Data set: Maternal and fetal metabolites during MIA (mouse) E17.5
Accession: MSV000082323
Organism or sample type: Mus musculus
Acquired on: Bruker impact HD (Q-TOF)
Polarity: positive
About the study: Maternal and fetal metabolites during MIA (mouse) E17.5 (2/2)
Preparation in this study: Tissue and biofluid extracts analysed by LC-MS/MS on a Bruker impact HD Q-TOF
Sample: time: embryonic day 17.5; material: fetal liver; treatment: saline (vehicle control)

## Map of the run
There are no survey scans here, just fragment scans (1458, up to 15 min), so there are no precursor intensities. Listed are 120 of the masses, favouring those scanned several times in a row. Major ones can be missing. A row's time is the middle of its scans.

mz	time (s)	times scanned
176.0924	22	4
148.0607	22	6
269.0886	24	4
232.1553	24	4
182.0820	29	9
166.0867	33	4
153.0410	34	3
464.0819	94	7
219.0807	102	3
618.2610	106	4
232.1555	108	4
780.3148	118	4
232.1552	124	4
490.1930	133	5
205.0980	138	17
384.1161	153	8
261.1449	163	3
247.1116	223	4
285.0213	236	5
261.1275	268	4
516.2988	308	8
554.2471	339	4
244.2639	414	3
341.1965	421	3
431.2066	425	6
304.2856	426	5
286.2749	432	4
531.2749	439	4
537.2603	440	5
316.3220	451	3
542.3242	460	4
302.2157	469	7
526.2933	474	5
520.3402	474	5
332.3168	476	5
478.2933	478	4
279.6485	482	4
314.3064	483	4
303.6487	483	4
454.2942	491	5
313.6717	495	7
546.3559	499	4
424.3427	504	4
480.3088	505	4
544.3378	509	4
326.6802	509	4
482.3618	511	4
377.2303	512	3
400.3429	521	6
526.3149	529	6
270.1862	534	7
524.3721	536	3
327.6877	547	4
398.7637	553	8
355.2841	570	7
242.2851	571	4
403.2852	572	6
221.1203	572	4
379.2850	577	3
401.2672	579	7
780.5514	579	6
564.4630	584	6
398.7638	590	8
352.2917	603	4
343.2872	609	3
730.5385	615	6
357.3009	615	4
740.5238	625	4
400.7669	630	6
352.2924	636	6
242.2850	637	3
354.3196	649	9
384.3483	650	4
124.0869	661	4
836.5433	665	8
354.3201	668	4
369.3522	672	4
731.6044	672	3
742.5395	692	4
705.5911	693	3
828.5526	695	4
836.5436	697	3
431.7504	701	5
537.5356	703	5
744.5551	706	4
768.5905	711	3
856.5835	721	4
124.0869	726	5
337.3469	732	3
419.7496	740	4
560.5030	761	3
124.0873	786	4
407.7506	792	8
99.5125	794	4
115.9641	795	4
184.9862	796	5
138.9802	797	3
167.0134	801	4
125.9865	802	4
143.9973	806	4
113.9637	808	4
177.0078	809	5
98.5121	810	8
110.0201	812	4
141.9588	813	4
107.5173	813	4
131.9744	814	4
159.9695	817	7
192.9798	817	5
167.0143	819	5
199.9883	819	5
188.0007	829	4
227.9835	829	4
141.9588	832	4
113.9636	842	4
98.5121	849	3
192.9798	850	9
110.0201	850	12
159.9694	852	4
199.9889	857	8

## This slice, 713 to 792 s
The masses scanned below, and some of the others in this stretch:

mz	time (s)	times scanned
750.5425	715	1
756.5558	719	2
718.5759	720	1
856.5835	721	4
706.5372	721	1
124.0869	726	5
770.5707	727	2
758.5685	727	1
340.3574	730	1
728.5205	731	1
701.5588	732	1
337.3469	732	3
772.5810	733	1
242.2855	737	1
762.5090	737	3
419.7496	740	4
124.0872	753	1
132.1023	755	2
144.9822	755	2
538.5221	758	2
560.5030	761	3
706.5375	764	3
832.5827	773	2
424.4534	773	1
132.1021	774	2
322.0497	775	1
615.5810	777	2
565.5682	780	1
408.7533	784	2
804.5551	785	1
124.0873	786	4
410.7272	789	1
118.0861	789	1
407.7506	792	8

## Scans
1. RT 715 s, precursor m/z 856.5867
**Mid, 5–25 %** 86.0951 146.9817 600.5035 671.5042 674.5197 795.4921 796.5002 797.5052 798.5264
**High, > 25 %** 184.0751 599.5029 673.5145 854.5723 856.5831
Ion formula probably C48H84NNaO8P+. Class: Glycerophospholipids. A better scan would help confirm this.
Fragment ions:
146.9817 = C2H5NaO4P+
184.0751 = C12H10NO+
797.5052 = C45H75NaO8P+ (loss of C3H9N)
856.5831 = precursor

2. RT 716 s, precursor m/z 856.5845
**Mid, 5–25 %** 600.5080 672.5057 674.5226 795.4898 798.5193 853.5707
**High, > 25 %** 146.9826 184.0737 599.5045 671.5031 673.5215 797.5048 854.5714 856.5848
Ion formula probably C48H84NNaO8P+. Class: Glycerophospholipids. A better scan would help confirm this.
Fragment ions:
146.9826 = C2H5NaO4P+
797.5048 = C45H75NaO8P+ (loss of C3H9N)
798.5193 = C45H76NaO8P+•
856.5848 = precursor

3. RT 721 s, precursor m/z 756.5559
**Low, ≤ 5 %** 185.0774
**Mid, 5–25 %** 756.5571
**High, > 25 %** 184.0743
Lipid: PC 34:3 (C42H78NO8P, [M+H]+).
Fragment ions:
184.0743 = C5H15NO4P+
756.5571 = precursor

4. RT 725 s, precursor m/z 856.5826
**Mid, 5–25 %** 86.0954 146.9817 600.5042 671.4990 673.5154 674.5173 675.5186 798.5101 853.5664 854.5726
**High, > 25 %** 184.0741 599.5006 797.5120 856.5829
Composition C48H84NNaO8P+; not identified further. Class: Glycerophospholipids.
Fragment ions:
86.0954 = C5H12N+
146.9817 = C2H5NaO4P+
797.5120 = C45H75NaO8P+ (loss of C3H9N)
798.5101 = C44H74NNaO8P+ (loss of C4H10)
856.5829 = precursor

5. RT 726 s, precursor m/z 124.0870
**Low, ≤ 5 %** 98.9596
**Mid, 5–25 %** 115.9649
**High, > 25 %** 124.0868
Composition C6H10N3+; not identified further. A better scan would help confirm this.

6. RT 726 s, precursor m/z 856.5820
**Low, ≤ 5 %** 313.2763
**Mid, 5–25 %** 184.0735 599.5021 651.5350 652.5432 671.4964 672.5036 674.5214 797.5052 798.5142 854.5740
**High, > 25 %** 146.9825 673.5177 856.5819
Likely formula C48H84NO8P ([M+Na]+, ion C48H84NNaO8P+). Class: Glycerophospholipids. A better scan would help confirm this.
Fragment ions:
146.9825 = C2H5NaO4P+
313.2763 = C19H37O3+
797.5052 = C45H75NaO8P+ (loss of C3H9N)
798.5142 = C45H76NaO8P+•
856.5819 = precursor

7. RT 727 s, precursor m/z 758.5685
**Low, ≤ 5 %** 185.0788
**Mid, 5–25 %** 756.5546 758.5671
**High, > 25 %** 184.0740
[M+H]+ of PC 34:2, C42H80NO8P (rule-based lipid annotation).
Fragment ions:
184.0740 = C5H15NO4P+
758.5671 = precursor

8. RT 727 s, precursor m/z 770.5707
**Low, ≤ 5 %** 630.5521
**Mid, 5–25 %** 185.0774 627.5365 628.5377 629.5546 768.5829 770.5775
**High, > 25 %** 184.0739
Composition C43H81NO8P+; not identified further. Class: Glycerophospholipids.
Fragment ions:
184.0739 = C5H15NO4P+
627.5365 = C41H71O4+
629.5546 = C41H73O4+
770.5775 = precursor

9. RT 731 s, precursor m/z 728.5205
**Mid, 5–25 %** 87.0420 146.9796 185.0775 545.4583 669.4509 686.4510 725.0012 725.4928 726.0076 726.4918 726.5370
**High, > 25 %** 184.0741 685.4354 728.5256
Ion formula probably C38H76NNaO8P+. Class: Glycerophospholipids.
Fragment ions:
669.4509 = C35H67NaO8P+ (loss of C3H9N)
728.5256 = precursor

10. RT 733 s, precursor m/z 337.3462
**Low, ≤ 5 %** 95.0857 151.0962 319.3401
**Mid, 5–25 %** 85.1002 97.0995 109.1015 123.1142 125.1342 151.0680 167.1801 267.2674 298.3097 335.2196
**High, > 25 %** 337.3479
Ion formula probably C23H45O+.

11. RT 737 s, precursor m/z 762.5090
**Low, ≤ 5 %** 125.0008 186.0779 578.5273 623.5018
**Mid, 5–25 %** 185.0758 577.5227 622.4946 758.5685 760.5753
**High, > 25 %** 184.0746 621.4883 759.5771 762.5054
Composition C43H73NO8P+; not identified further. Class: Glycerophospholipids.
Fragment ions:
125.0008 = C2H6O4P+
184.0746 = C5H15NO4P+
621.4883 = C41H65O4+
623.5018 = C41H67O4+
762.5054 = precursor

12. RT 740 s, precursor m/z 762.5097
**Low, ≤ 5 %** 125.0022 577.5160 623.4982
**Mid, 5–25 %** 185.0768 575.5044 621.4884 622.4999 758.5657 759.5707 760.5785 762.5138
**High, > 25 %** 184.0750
Composition C43H73NO8P+; not identified further. Class: Glycerophospholipids.
Fragment ions:
575.5044 = C37H67O4+
621.4884 = C41H65O4+
622.4999 = C37H69NO4P+
762.5138 = precursor

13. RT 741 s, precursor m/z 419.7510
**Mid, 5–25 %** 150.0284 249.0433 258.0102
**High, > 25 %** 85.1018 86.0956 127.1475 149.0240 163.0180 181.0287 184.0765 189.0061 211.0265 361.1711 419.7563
Low-mass fragments fit 127.1475 C9H19+, 86.0956 C5H12N+, 85.1018 C6H13+. No confident formula. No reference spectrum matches.

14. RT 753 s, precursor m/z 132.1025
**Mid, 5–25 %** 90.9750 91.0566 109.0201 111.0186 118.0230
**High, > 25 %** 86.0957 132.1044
Low-mass fragments fit 86.0957 C5H12N+. Candidate ion formulas, none certain: C6H14NO2+ 0.50. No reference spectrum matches.

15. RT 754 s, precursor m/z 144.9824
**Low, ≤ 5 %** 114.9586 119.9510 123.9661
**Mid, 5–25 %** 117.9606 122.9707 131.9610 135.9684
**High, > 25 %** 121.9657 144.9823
Reads as inorganic or metal-containing ion.

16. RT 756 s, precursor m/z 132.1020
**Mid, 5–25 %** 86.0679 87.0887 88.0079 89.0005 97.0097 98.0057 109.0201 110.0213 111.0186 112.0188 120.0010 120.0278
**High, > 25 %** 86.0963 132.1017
Likely formula C6H13NO2 ([M+H]+, ion C6H14NO2+).

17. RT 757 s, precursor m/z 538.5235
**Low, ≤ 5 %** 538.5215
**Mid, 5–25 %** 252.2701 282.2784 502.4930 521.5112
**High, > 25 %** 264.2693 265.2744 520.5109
[M+H]+ of Cer 18:1;O2/16:0, C34H67NO3; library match, given at the level the spectrum supports. Compound class: ceramide.
Fragment ions:
252.2701 = C17H34N+
264.2693 = C18H34N+
282.2784 = C18H36NO+
520.5109 = C34H66NO2+ (loss of H2O)
538.5215 = precursor

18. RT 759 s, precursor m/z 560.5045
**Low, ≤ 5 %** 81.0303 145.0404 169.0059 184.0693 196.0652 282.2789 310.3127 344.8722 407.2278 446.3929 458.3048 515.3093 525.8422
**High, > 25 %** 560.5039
Appears at about the same time as scan 17, and together they fit one molecule, C34H67NO3, as [M+H]+ there and [M+Na]+ here. The ion is then C34H67NNaO3+.

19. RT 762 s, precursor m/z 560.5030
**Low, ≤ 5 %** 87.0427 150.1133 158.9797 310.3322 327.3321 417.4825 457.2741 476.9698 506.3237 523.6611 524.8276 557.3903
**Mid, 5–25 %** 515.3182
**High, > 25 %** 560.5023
Elutes with scan 17, and together they fit one molecule, C34H67NO3, as [M+H]+ there and [M+Na]+ here. Going by this scan only: Ion formula probably C36H66NO3+. A better scan would help confirm this.

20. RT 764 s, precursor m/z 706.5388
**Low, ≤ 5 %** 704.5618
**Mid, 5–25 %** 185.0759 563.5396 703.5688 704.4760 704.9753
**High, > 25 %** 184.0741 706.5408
PC 30:0, C38H76NO8P, [M+H]+; phosphatidylcholine by its class-specific fragments.
Fragment ions:
184.0741 = C5H15NO4P+
563.5396 = C37H71O3+
706.5408 = precursor

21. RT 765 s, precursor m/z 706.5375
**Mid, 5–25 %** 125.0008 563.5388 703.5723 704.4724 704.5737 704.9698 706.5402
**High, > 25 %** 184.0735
Fragments are those of a phosphatidylcholine. Mass fits PC 30:0, C38H76NO8P, as [M+H]+.
Fragment ions:
125.0008 = C2H6O4P+
184.0735 = C5H15NO4P+
563.5388 = C37H71O3+
706.5402 = precursor

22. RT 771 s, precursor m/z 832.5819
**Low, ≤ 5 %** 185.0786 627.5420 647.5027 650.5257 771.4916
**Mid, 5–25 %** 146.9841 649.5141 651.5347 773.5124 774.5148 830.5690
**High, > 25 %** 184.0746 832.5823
Ion formula probably C46H84NNaO8P+. Class: Glycerophospholipids.
Fragment ions:
146.9841 = C4H4O4P+
627.5420 = C36H77NaO4P+
773.5124 = C43H75NaO8P+ (loss of C3H9N)
832.5823 = precursor

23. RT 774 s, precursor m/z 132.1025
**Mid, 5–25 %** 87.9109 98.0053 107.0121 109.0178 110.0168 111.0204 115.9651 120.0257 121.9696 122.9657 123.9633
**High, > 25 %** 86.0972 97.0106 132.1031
[M+H]+ of C6H13NO2; a weak lead is Leucine, CC(C)CC(N)C(=O)O or something close to it. Much of the strong signal is not assigned to this ion.

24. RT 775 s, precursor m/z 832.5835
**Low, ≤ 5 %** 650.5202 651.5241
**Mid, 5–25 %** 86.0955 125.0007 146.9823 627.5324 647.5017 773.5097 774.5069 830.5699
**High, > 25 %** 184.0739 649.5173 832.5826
Ion formula probably C46H84NNaO8P+. Class: Glycerophospholipids.
Fragment ions:
86.0955 = C5H12N+
146.9823 = C2H5NaO4P+
773.5097 = C43H75NaO8P+ (loss of C3H9N)
774.5069 = C42H74NNaO8P+ (loss of C4H10)
832.5826 = precursor

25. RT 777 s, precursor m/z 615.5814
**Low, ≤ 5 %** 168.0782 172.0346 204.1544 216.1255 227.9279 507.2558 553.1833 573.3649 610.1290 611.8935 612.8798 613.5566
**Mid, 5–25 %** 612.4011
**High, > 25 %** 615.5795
Ion formula probably C38H76N2NaO2+. Another ion of the same compound would help confirm this.

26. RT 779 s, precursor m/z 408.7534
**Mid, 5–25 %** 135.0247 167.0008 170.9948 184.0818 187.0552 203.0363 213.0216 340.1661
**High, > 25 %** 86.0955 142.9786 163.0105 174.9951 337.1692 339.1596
Low-mass fragments fit 86.0955 C5H12N+. No confident formula. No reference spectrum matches.

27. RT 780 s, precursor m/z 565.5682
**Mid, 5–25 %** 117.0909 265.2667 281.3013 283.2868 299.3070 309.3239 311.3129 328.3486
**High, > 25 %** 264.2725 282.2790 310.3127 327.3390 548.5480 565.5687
[M+H]+ of C36H72N2O2; a weak lead is N-[2-(hexadecanoylamino)ethyl]octadecanamide, CCCCCCCCCCCCCCCCCC(=O)NCCNC(=O)CCCCCCCCCCCCCCC or something close to it.
Fragment ions:
117.0909 = C6H13O2+
282.2790 = C18H36NO+
299.3070 = C18H39N2O+
310.3127 = C20H40NO+
327.3390 = C20H43N2O+
565.5687 = precursor
Candidates for C36H72N2O2 [M+H]+, with the chance of each:
40% N-[2-(hexadecanoylamino)ethyl]octadecanamide, CCCCCCCCCCCCCCCCCC(=O)NCCNC(=O)CCCCCCCCCCCCCCC
60% none of these

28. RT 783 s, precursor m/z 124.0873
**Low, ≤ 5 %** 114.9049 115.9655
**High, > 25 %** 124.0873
Ion formula probably C6H10N3+. A better scan would help confirm this.

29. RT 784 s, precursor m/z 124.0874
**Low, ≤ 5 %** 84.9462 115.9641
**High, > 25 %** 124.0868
Ion formula probably C6H10N3+. A better scan would help confirm this.

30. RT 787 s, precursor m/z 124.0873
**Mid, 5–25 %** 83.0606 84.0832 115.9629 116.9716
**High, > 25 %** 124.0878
Ion formula probably C6H10N3+.

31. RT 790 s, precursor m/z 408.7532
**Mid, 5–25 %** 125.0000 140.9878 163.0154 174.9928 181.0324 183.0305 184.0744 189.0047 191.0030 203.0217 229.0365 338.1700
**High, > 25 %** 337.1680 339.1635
No confident formula. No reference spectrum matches.

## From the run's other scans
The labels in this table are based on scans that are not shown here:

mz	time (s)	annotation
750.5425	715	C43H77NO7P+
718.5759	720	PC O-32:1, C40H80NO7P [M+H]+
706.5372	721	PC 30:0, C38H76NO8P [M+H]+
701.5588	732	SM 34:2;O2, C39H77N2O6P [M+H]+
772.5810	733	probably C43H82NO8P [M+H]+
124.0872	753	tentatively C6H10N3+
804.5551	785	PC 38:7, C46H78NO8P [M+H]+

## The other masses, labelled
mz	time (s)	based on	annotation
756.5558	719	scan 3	PC 34:3, C42H78NO8P [M+H]+
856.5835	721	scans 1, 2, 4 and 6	probably C48H84NO8P [M+Na]+
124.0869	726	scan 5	probably C6H10N3+
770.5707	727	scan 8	C43H81NO8P+
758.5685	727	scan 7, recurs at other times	PC 34:2, C42H80NO8P [M+H]+ (perhaps background, or a peak's tail)
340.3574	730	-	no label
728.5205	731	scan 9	tentatively C38H76NNaO8P+
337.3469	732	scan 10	tentatively C23H45O+
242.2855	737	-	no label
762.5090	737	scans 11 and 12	C43H73NO8P+
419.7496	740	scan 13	no label
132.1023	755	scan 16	probably C6H13NO2 [M+H]+
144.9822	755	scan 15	probably an inorganic or metal-containing ion
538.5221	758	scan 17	putatively Cer 18:1;O2/16:0, C34H67NO3 [M+H]+
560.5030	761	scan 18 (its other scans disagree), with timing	probably [M+Na]+ of the molecule that gives 538.5221 (putatively Cer 18:1;O2/16:0)
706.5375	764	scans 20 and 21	PC 30:0, C38H76NO8P [M+H]+
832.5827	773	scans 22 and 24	tentatively C46H84NNaO8P+
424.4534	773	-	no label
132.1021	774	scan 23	tentatively Leucine or an isomer, C6H13NO2 [M+H]+ (the spectrum may be mixed)
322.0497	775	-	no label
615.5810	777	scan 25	tentatively C38H76N2NaO2+
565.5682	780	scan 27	tentatively N-[2-(hexadecanoylamino)ethyl]octadecanamide or an isomer, C36H72N2O2 [M+H]+, usually a lab contaminant
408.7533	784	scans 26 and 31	no label
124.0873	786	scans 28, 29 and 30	tentatively C6H10N3+
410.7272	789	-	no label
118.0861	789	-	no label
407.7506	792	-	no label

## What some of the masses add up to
- At 758 s, 2 masses probably come from one molecule, putatively Cer 18:1;O2/16:0 (C34H67NO3): 538.5221 [M+H]+ and 560.5030 [M+Na]+.